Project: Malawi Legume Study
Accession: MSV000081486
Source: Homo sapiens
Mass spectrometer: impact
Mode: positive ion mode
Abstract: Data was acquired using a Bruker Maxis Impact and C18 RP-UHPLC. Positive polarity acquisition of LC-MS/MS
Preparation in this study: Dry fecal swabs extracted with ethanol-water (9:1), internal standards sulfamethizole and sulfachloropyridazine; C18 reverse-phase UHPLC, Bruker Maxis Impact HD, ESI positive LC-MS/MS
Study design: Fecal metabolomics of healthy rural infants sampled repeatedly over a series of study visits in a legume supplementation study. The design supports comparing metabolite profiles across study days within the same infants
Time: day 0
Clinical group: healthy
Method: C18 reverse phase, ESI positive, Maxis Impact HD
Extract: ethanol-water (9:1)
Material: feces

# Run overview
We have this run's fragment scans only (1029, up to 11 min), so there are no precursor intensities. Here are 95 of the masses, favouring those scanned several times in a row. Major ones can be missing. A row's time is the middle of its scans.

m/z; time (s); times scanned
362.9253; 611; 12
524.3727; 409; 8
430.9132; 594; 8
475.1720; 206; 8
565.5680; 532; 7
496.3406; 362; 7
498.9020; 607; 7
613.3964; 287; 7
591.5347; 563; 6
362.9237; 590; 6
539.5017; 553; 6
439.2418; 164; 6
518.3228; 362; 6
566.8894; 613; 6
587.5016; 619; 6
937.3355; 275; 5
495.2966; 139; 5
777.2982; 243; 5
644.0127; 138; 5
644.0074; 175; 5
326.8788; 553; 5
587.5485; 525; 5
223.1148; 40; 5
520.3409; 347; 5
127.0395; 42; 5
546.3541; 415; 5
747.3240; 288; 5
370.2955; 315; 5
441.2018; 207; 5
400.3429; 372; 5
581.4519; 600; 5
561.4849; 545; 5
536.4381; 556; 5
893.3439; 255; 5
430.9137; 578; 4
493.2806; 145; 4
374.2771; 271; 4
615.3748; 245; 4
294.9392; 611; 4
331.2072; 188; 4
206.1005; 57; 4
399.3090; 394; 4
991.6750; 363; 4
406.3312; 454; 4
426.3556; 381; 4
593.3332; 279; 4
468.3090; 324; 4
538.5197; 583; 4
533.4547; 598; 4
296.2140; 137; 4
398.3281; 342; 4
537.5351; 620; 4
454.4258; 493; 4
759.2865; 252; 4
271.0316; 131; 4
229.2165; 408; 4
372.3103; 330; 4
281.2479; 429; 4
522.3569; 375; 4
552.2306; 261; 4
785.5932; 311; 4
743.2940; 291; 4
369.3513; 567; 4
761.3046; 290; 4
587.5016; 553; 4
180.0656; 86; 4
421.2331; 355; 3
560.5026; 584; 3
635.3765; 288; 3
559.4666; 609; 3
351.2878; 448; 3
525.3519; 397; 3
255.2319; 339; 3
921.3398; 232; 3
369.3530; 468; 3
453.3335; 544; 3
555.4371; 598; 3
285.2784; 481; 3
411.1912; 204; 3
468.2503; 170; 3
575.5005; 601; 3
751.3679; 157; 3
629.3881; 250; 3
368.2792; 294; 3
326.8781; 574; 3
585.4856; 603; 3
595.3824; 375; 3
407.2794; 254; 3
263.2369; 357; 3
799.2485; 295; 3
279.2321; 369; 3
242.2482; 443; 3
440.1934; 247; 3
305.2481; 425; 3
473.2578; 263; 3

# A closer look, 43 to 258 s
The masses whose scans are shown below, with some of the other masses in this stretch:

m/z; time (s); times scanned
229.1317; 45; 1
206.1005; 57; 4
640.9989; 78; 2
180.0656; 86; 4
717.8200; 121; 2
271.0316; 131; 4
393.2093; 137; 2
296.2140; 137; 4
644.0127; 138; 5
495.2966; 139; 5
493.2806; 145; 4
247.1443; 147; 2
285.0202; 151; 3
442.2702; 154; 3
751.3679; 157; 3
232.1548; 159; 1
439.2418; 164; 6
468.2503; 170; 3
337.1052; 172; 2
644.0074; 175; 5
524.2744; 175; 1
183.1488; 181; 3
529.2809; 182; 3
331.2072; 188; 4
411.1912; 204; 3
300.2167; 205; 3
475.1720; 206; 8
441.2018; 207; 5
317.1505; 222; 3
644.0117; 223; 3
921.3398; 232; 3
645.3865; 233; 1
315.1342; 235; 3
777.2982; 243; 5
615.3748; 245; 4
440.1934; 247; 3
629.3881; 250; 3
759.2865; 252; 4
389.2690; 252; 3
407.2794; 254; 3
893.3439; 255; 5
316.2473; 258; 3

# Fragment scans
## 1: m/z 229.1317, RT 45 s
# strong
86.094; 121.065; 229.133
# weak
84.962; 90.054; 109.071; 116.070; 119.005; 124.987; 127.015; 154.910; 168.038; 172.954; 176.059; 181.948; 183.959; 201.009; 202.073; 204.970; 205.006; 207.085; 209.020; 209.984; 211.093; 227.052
Best ion formula, uncertain: C14H17N2O+. A better scan would help confirm this.

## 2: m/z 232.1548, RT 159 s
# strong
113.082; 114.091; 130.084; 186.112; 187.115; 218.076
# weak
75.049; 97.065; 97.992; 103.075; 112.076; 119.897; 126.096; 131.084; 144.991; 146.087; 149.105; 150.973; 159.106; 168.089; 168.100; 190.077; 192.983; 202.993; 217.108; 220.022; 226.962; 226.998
Best ion formula, uncertain: C11H22NO4+.

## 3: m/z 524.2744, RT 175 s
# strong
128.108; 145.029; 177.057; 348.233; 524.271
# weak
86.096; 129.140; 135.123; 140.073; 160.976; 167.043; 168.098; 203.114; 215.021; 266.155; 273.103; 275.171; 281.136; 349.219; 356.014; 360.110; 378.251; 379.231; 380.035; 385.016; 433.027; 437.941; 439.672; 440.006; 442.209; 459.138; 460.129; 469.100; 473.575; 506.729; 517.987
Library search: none. No confident formula. Low-mass fragments fit 129.140 C7H17N2+, 128.108 C7H14NO+, 86.096 C5H12N+. Commonly read as 86.096 (leucine or isoleucine immonium), though other structures fit.

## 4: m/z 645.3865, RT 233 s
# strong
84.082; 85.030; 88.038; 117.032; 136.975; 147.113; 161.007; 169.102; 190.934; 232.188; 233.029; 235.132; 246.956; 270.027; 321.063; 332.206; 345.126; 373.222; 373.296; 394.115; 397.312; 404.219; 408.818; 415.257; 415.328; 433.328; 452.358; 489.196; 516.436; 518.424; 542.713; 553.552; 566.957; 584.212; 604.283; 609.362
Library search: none. No confident formula. Losses from the precursor: 2 H2O to 609.362. Low-mass fragments fit 169.102 C13H13+, 88.038 C3H6NO2+, 84.082 C5H10N+. Commonly read as 84.082 (lysine or pipecolate immonium), though other structures fit.

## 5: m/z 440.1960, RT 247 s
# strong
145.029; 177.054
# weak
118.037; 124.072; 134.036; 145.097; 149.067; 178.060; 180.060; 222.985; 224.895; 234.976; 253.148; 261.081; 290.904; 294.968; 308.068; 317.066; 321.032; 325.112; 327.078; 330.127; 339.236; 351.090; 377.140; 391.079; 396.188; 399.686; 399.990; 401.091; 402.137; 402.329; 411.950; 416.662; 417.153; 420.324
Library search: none. Tentative formulas, best first: C22H31KN3O4+, score 0.68. Top candidate: [M+K]+ of C22H31N3O4. Assuming C22H31KN3O4+: fragment formulas: 325.112 C20H18KN2+, 177.054 C10H9O3+, 145.029 C9H5O2+.

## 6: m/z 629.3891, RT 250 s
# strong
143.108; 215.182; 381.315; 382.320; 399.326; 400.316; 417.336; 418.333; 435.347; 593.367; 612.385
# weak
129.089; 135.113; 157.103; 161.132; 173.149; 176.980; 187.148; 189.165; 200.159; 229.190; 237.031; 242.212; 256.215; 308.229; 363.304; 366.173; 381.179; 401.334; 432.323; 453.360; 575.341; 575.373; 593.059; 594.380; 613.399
Best ion formula, uncertain: C33H57O11+. (p = 0.80). Class: Steroids and steroid derivatives.
Fragment ions:
593.367 = C33H53O9+ (2 H2O lost)
575.341 = C29H51O11+ (C4H6 lost)
453.360 = C27H49O5+ (C6H8O6 lost)
435.347 = C27H47O4+ (C6H10O7 lost)
417.336 = C27H45O3+
399.326 = C27H43O2+
381.179 = C16H29O10+
189.165 = C14H21+
187.148 = C14H19+
161.132 = C12H17+
157.103 = C12H13+
143.108 = C8H15O2+
Candidates for C33H56O11 [M+H]+, with the chance of each:
CC(CC(CC(C)(C)O)OC1OC(C(=O)O)C(O)C(O)C1O)C1CCC2C3C(O)CC4CC(O)CCC4(C)C3CC(O)C12C (20%)
not listed (80%)

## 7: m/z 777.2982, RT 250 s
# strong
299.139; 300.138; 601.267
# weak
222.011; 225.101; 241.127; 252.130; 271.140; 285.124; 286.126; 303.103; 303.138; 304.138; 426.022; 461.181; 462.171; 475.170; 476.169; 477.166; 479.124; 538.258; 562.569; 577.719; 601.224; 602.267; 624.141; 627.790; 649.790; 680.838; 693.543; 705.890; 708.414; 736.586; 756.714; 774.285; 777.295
Best ion formula, uncertain: C39H45N4O13+. (p = 0.55). Class: Tetrapyrroles and derivatives.
Fragment ions:
777.295 = C39H45N4O13+ precursor
601.267 = C33H37N4O7+ (C6H8O6 lost)
303.138 = C21H19O2+
300.138 = C21H18NO+
299.139 = C17H19N2O3+
285.124 = C16H17N2O3+
225.101 = C14H13N2O+

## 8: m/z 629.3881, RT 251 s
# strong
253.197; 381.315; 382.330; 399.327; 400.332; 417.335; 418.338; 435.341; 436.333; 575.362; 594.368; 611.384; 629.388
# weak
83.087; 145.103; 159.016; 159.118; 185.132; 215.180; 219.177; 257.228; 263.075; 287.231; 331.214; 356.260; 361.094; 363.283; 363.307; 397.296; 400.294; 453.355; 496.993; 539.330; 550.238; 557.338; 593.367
Best ion formula, uncertain: C33H57O11+. (p = 0.78). Class: Steroids and steroid derivatives.
Fragment ions:
629.388 = C33H57O11+ precursor
611.384 = C33H55O10+ (H2O lost)
593.367 = C33H53O9+ (2 H2O lost)
575.362 = C33H51O8+ (3 H2O lost)
453.355 = C27H49O5+ (C6H8O6 lost)
417.335 = C27H45O3+
399.327 = C27H43O2+
397.296 = C23H41O5+
331.214 = C17H31O6+
263.075 = C10H15O8+
257.228 = C19H29+
253.197 = C19H25+
215.180 = C16H23+
185.132 = C14H17+
159.118 = C12H15+
145.103 = C11H13+
83.087 = C6H11+

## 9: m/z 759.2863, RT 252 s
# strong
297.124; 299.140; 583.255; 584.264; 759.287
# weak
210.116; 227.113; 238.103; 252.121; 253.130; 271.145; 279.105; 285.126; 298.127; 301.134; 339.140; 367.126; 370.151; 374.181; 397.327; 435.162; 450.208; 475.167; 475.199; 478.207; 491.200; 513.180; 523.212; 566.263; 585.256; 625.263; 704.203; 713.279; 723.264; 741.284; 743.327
Likely formula C39H42N4O12 ([M+H]+, ion C39H43N4O12+). (p = 0.88). Class: Tetrapyrroles and derivatives.
Fragment ions:
759.287 = C39H43N4O12+ precursor
741.284 = C39H41N4O11+ (H2O lost)
374.181 = C17H28NO8+
370.151 = C17H24NO8+
299.140 = C17H19N2O3+
297.124 = C17H17N2O3+

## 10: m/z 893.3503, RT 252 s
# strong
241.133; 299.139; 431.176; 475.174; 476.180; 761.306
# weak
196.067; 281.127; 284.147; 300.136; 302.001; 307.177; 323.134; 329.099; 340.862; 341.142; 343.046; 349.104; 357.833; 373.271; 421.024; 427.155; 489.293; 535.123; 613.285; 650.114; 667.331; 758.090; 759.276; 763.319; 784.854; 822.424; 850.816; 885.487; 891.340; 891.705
Likely formula C44H52N4O16 ([M+H]+, ion C44H53N4O16+). A better scan would help confirm this. (p = 0.74).
Fragment ions:
761.306 = C39H45N4O12+ (C5H8O4 lost)
650.114 = C31H24NO15+
373.271 = C19H37N2O5+
302.001 = C6H8NO13+
299.139 = C17H19N2O3+
284.147 = C9H22N3O7+
241.133 = C15H17N2O+

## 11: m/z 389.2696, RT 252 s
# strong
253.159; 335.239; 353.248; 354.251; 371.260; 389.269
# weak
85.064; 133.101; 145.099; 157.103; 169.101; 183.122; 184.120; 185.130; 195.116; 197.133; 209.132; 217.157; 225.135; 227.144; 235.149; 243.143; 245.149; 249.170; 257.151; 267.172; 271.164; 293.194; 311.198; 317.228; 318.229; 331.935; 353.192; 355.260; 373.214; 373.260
The ion is C24H37O4+. A better scan would help confirm this. (p = 0.96).
Fragment ions:
389.269 = C24H37O4+ precursor
371.260 = C24H35O3+ (H2O lost)
353.248 = C24H33O2+ (2 H2O lost)
335.239 = C24H31O+ (3 H2O lost)
317.228 = C24H29+
227.144 = C16H19O+ (C8H18O3 lost)
209.132 = C16H17+
197.133 = C15H17+ (C9H20O4 lost)
195.116 = C15H15+
169.101 = C13H13+
133.101 = C10H13+
85.064 = C5H9O+
Candidates, with the chance of each:
3,12-Diketocholanic acid, CC(CCC(=O)O)C1CCC2C3CCC4CC(=O)CCC4(C)C3CC(=O)C12C as [M+H]+ (10%)
7-Ketodeoxycholic acid, CC(CCC(=O)O)C1CCC2C3C(=O)CC4CC(O)CCC4(C)C3CC(O)C12C as [M+H-H2O]+ (7%)
7alpha-hydroxy-3-oxochol-4-en-24-oate, CC(CCC(=O)O)C1CCC2C3C(O)CC4=CC(=O)CCC4(C)C3CCC12C as [M+H]+ (3%)
not listed (80%)

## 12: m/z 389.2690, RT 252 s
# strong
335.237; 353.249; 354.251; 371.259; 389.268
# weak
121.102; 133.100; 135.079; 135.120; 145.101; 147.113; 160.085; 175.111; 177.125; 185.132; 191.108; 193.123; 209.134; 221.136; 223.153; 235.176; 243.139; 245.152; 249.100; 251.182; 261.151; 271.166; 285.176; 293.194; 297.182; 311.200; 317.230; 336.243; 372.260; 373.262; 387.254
[M+H-H2O]+ of C24H38O5; best candidate, uncertain: 7-Ketodeoxycholic acid, CC(CCC(=O)O)C1CCC2C3C(=O)CC4CC(O)CCC4(C)C3CC(O)C12C. (p = 0.68). Class: Steroids and steroid derivatives.
Fragment ions:
389.268 = C24H37O4+ precursor
371.259 = C24H35O3+ (H2O lost)
353.249 = C24H33O2+ (2 H2O lost)
335.237 = C24H31O+ (3 H2O lost)
311.200 = C21H27O2+
245.152 = C16H21O2+ (C8H16O2 lost)
209.134 = C16H17+
175.111 = C12H15O+
145.101 = C11H13+
133.100 = C10H13+
121.102 = C9H13+
Candidates, with the chance of each:
7-Ketodeoxycholic acid, CC(CCC(=O)O)C1CCC2C3C(=O)CC4CC(O)CCC4(C)C3CC(O)C12C as [M+H-H2O]+ (68%)
CC(CCC(=O)O)C1CCC2C3=CCC4CC(O)CCC4(C)C3=CC(O)C21C as [M+H]+ (4%)
not listed (28%)

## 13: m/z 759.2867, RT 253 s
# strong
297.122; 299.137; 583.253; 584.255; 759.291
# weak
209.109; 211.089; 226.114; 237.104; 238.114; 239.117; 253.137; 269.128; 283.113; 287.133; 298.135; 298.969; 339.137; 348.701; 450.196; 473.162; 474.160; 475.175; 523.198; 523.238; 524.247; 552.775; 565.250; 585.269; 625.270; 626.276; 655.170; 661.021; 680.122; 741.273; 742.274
Likely formula C39H42N4O12 ([M+H]+, ion C39H43N4O12+). (p = 0.88). Class: Tetrapyrroles and derivatives.
Fragment ions:
759.291 = C39H43N4O12+ precursor
741.273 = C39H41N4O11+ (H2O lost)
474.160 = C20H28NO12+
298.135 = C20H16N3+
269.128 = C16H17N2O2+
239.117 = C15H15N2O+
237.104 = C15H13N2O+
209.109 = C14H13N2+

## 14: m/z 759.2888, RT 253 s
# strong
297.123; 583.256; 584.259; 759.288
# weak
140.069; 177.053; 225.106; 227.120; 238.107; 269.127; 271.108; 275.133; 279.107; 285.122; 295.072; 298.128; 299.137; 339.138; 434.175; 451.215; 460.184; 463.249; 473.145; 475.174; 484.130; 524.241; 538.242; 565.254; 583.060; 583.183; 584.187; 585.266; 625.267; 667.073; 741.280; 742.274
Likely formula C39H42N4O12 ([M+H]+, ion C39H43N4O12+). (p = 0.75). Class: Tetrapyrroles and derivatives.
Fragment ions:
759.288 = C39H43N4O12+ precursor
741.280 = C39H41N4O11+ (H2O lost)
584.187 = C28H30N3O11+ (C11H13NO lost)
583.256 = C33H35N4O6+ (C6H8O6 lost)
339.138 = C24H19O2+
297.123 = C17H17N2O3+
269.127 = C16H17N2O2+

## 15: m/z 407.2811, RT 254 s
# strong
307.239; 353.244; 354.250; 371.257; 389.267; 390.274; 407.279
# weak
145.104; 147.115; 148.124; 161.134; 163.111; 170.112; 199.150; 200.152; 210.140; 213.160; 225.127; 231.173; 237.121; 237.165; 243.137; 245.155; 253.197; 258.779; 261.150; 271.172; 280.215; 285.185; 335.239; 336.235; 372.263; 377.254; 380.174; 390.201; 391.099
Appears at about the same time as scan 12, and the two masses fit one molecule, C24H38O5, as [M+H-H2O]+ there and [M+H]+ here. So this ion is probably C24H39O5+.

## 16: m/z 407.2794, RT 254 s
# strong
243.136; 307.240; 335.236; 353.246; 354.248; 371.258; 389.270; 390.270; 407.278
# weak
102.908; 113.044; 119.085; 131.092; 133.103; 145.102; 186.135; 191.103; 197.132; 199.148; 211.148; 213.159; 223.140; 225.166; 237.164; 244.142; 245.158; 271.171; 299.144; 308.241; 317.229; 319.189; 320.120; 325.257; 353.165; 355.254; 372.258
Appears at about the same time as scan 12, and the two masses fit one molecule, C24H38O5, as [M+H-H2O]+ there and [M+H]+ here. From this scan alone: [M+H]+ of C24H38O5; best candidate, uncertain: 3-alpha-7-beta-12-keto, CC(CCC(=O)O)C1CCC2C3C(O)CC4CC(O)CCC4(C)C3CC(=O)C12C. (p = 0.55). Class: Steroids and steroid derivatives.
Fragment ions:
407.278 = C24H39O5+ precursor
389.270 = C24H37O4+ (H2O lost)
371.258 = C24H35O3+ (2 H2O lost)
353.246 = C24H33O2+ (3 H2O lost)
335.236 = C24H31O+
319.189 = C19H27O4+ (C5H12O lost)
317.229 = C24H29+
307.240 = C23H31+
211.148 = C16H19+
199.148 = C15H19+
197.132 = C15H17+
145.102 = C11H13+
119.085 = C9H11+
Candidates for C24H38O5 [M+H]+, with the chance of each:
3-alpha-7-beta-12-keto, CC(CCC(=O)O)C1CCC2C3C(O)CC4CC(O)CCC4(C)C3CC(=O)C12C (55%)
3alpha,12beta-Dihydroxy-11-oxo-5beta-cholan-24-oic Acid, CC(CCC(=O)O)C1CCC2C3CCC4CC(O)CCC4(C)C3C(=O)C(O)C12C (5%)
CC(CCC(=O)O)C1CC(=O)C2C3CCC4CC(O)CCC4(C)C3CC(O)C12C (4%)
not listed (36%)

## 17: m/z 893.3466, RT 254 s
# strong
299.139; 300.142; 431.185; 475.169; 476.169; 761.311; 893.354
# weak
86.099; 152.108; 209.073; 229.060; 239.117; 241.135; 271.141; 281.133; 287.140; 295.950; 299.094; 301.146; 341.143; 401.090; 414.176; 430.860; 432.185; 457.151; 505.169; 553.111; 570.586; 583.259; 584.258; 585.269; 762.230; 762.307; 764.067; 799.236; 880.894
Likely formula C44H52N4O16 ([M+H]+, ion C44H53N4O16+). (p = 0.77).
Fragment ions:
893.354 = C44H53N4O16+ precursor
762.230 = C41H36N3O12+
761.311 = C37H49N2O15+ (C7H4N2O lost)
299.139 = C17H19N2O3+
287.140 = C16H19N2O3+
241.135 = C15H17N2O+
239.117 = C15H15N2O+
229.060 = C12H9N2O3+
Candidates for C44H52N4O16 [M+H]+, with the chance of each:
C=CC1=C(C)C(=Cc2c(C)c(CCC(=O)O)c(Cc3[nH]c(C=C4NC(=O)C(C)=C4C=C)c(C)c3CCC(=O)OC3OCC(O)C(O)C3O)n2C2OC(C(=O)O)C(O)C(O)C2O)NC1=O (in silico) (4%)
C=CC1=C(C)C(=Cc2[nH]c(Cc3[nH]c(C=C4NC(=O)C(C)=C4C=C)c(C)c3CCC(=O)OC3OCC(O)C(O)C3O)c(CCC(=O)OC3OC(C(=O)O)C(O)C(O)C3O)c2C)NC1=O (in silico) (3%)
C=CC1=C(C)C(=Cc2c(C)c(CCC(=O)O)c(Cc3[nH]c(C=C4NC(=O)C(C)=C4C=C)c(C)c3CCC(=O)OC3OC(C(=O)O)C(O)C(O)C3O)n2C2OC(CO)C(O)C2O)NC1=O (in silico) (3%)
not listed (90%)

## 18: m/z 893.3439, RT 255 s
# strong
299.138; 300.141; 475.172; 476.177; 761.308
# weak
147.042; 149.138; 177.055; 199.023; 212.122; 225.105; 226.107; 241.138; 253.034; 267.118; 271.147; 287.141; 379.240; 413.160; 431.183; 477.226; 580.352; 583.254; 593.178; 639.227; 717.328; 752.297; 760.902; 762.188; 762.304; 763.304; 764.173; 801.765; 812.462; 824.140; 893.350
Likely formula C44H52N4O16 ([M+H]+, ion C44H53N4O16+). (p = 0.77).
Fragment ions:
893.350 = C44H53N4O16+ precursor
761.308 = C39H45N4O12+ (C5H8O4 lost)
752.297 = C39H46NO14+ (C5H7N3O2 lost)
287.141 = C16H19N2O3+
241.138 = C8H21N2O6+
177.055 = C10H9O3+
Candidates for C44H52N4O16 [M+H]+, with the chance of each:
C=CC1=C(C)C(=Cc2c(C)c(CCC(=O)O)c(Cc3[nH]c(C=C4NC(=O)C(C)=C4C=C)c(C)c3CCC(=O)OC3OCC(O)C(O)C3O)n2C2OC(C(=O)O)C(O)C(O)C2O)NC1=O (in silico) (4%)
C=CC1=C(C)C(=Cc2[nH]c(Cc3[nH]c(C=C4NC(=O)C(C)=C4C=C)c(C)c3CCC(=O)OC3OCC(O)C(O)C3O)c(CCC(=O)OC3OC(C(=O)O)C(O)C(O)C3O)c2C)NC1=O (in silico) (3%)
C=CC1=C(C)C(=Cc2c(C)c(CCC(=O)O)c(Cc3[nH]c(C=C4NC(=O)C(C)=C4C=C)c(C)c3CCC(=O)OC3OC(C(=O)O)C(O)C(O)C3O)n2C2OC(CO)C(O)C2O)NC1=O (in silico) (3%)
not listed (90%)

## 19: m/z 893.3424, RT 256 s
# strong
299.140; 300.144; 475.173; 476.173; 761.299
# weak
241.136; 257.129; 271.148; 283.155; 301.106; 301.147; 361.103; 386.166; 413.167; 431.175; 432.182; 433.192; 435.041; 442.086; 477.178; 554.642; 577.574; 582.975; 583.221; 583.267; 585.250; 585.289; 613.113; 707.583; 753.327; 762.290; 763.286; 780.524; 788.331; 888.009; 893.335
Likely formula C44H52N4O16 ([M+H]+, ion C44H53N4O16+). (p = 0.77).
Fragment ions:
762.290 = C39H44N3O13+ (C5H9NO3 lost)
299.140 = C17H19N2O3+
271.148 = C21H19+
257.129 = C15H17N2O2+
241.136 = C15H17N2O+
Candidates for C44H52N4O16 [M+H]+, with the chance of each:
C=CC1=C(C)C(=Cc2c(C)c(CCC(=O)O)c(Cc3[nH]c(C=C4NC(=O)C(C)=C4C=C)c(C)c3CCC(=O)OC3OCC(O)C(O)C3O)n2C2OC(C(=O)O)C(O)C(O)C2O)NC1=O (in silico) (4%)
C=CC1=C(C)C(=Cc2[nH]c(Cc3[nH]c(C=C4NC(=O)C(C)=C4C=C)c(C)c3CCC(=O)OC3OCC(O)C(O)C3O)c(CCC(=O)OC3OC(C(=O)O)C(O)C(O)C3O)c2C)NC1=O (in silico) (3%)
C=CC1=C(C)C(=Cc2c(C)c(CCC(=O)O)c(Cc3[nH]c(C=C4NC(=O)C(C)=C4C=C)c(C)c3CCC(=O)OC3OC(C(=O)O)C(O)C(O)C3O)n2C2OC(CO)C(O)C2O)NC1=O (in silico) (3%)
not listed (90%)

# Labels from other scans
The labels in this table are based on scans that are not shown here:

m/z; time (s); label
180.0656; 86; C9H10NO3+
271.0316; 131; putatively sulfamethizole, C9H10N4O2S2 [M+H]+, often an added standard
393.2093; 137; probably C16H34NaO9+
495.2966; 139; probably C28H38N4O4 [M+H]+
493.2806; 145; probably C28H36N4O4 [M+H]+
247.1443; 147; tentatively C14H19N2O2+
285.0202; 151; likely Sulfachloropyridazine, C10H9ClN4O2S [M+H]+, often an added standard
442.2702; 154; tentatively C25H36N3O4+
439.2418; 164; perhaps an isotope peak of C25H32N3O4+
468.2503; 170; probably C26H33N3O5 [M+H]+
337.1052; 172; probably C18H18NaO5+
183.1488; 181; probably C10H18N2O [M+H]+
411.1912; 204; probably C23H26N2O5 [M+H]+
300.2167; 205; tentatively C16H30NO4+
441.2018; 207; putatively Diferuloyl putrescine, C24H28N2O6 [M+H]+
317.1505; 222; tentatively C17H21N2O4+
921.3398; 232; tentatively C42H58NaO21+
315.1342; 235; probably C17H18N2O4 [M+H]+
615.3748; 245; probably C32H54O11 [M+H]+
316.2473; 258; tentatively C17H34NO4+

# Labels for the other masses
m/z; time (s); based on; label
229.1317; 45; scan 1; tentatively C14H17N2O+
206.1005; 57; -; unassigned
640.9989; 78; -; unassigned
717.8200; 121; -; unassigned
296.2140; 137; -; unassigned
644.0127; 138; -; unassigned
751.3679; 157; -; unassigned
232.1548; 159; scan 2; tentatively C11H22NO4+
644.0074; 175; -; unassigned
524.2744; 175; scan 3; unassigned
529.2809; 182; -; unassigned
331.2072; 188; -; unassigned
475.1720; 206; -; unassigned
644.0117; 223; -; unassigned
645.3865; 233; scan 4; unassigned
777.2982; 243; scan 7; tentatively C39H45N4O13+
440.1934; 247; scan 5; unassigned
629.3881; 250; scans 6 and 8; tentatively C33H57O11+
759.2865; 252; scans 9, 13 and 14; probably C39H42N4O12 [M+H]+
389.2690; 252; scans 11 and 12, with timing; tentatively 7-Ketodeoxycholic acid, C24H38O5 [M+H-H2O]+, though it may just be [M+H-H2O]+ of the molecule that gives 407.2794 (tentatively 3-alpha-7-beta-12-keto)
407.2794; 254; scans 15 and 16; tentatively 3-alpha-7-beta-12-keto, C24H38O5 [M+H]+
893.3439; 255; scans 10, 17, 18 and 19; probably C44H52N4O16 [M+H]+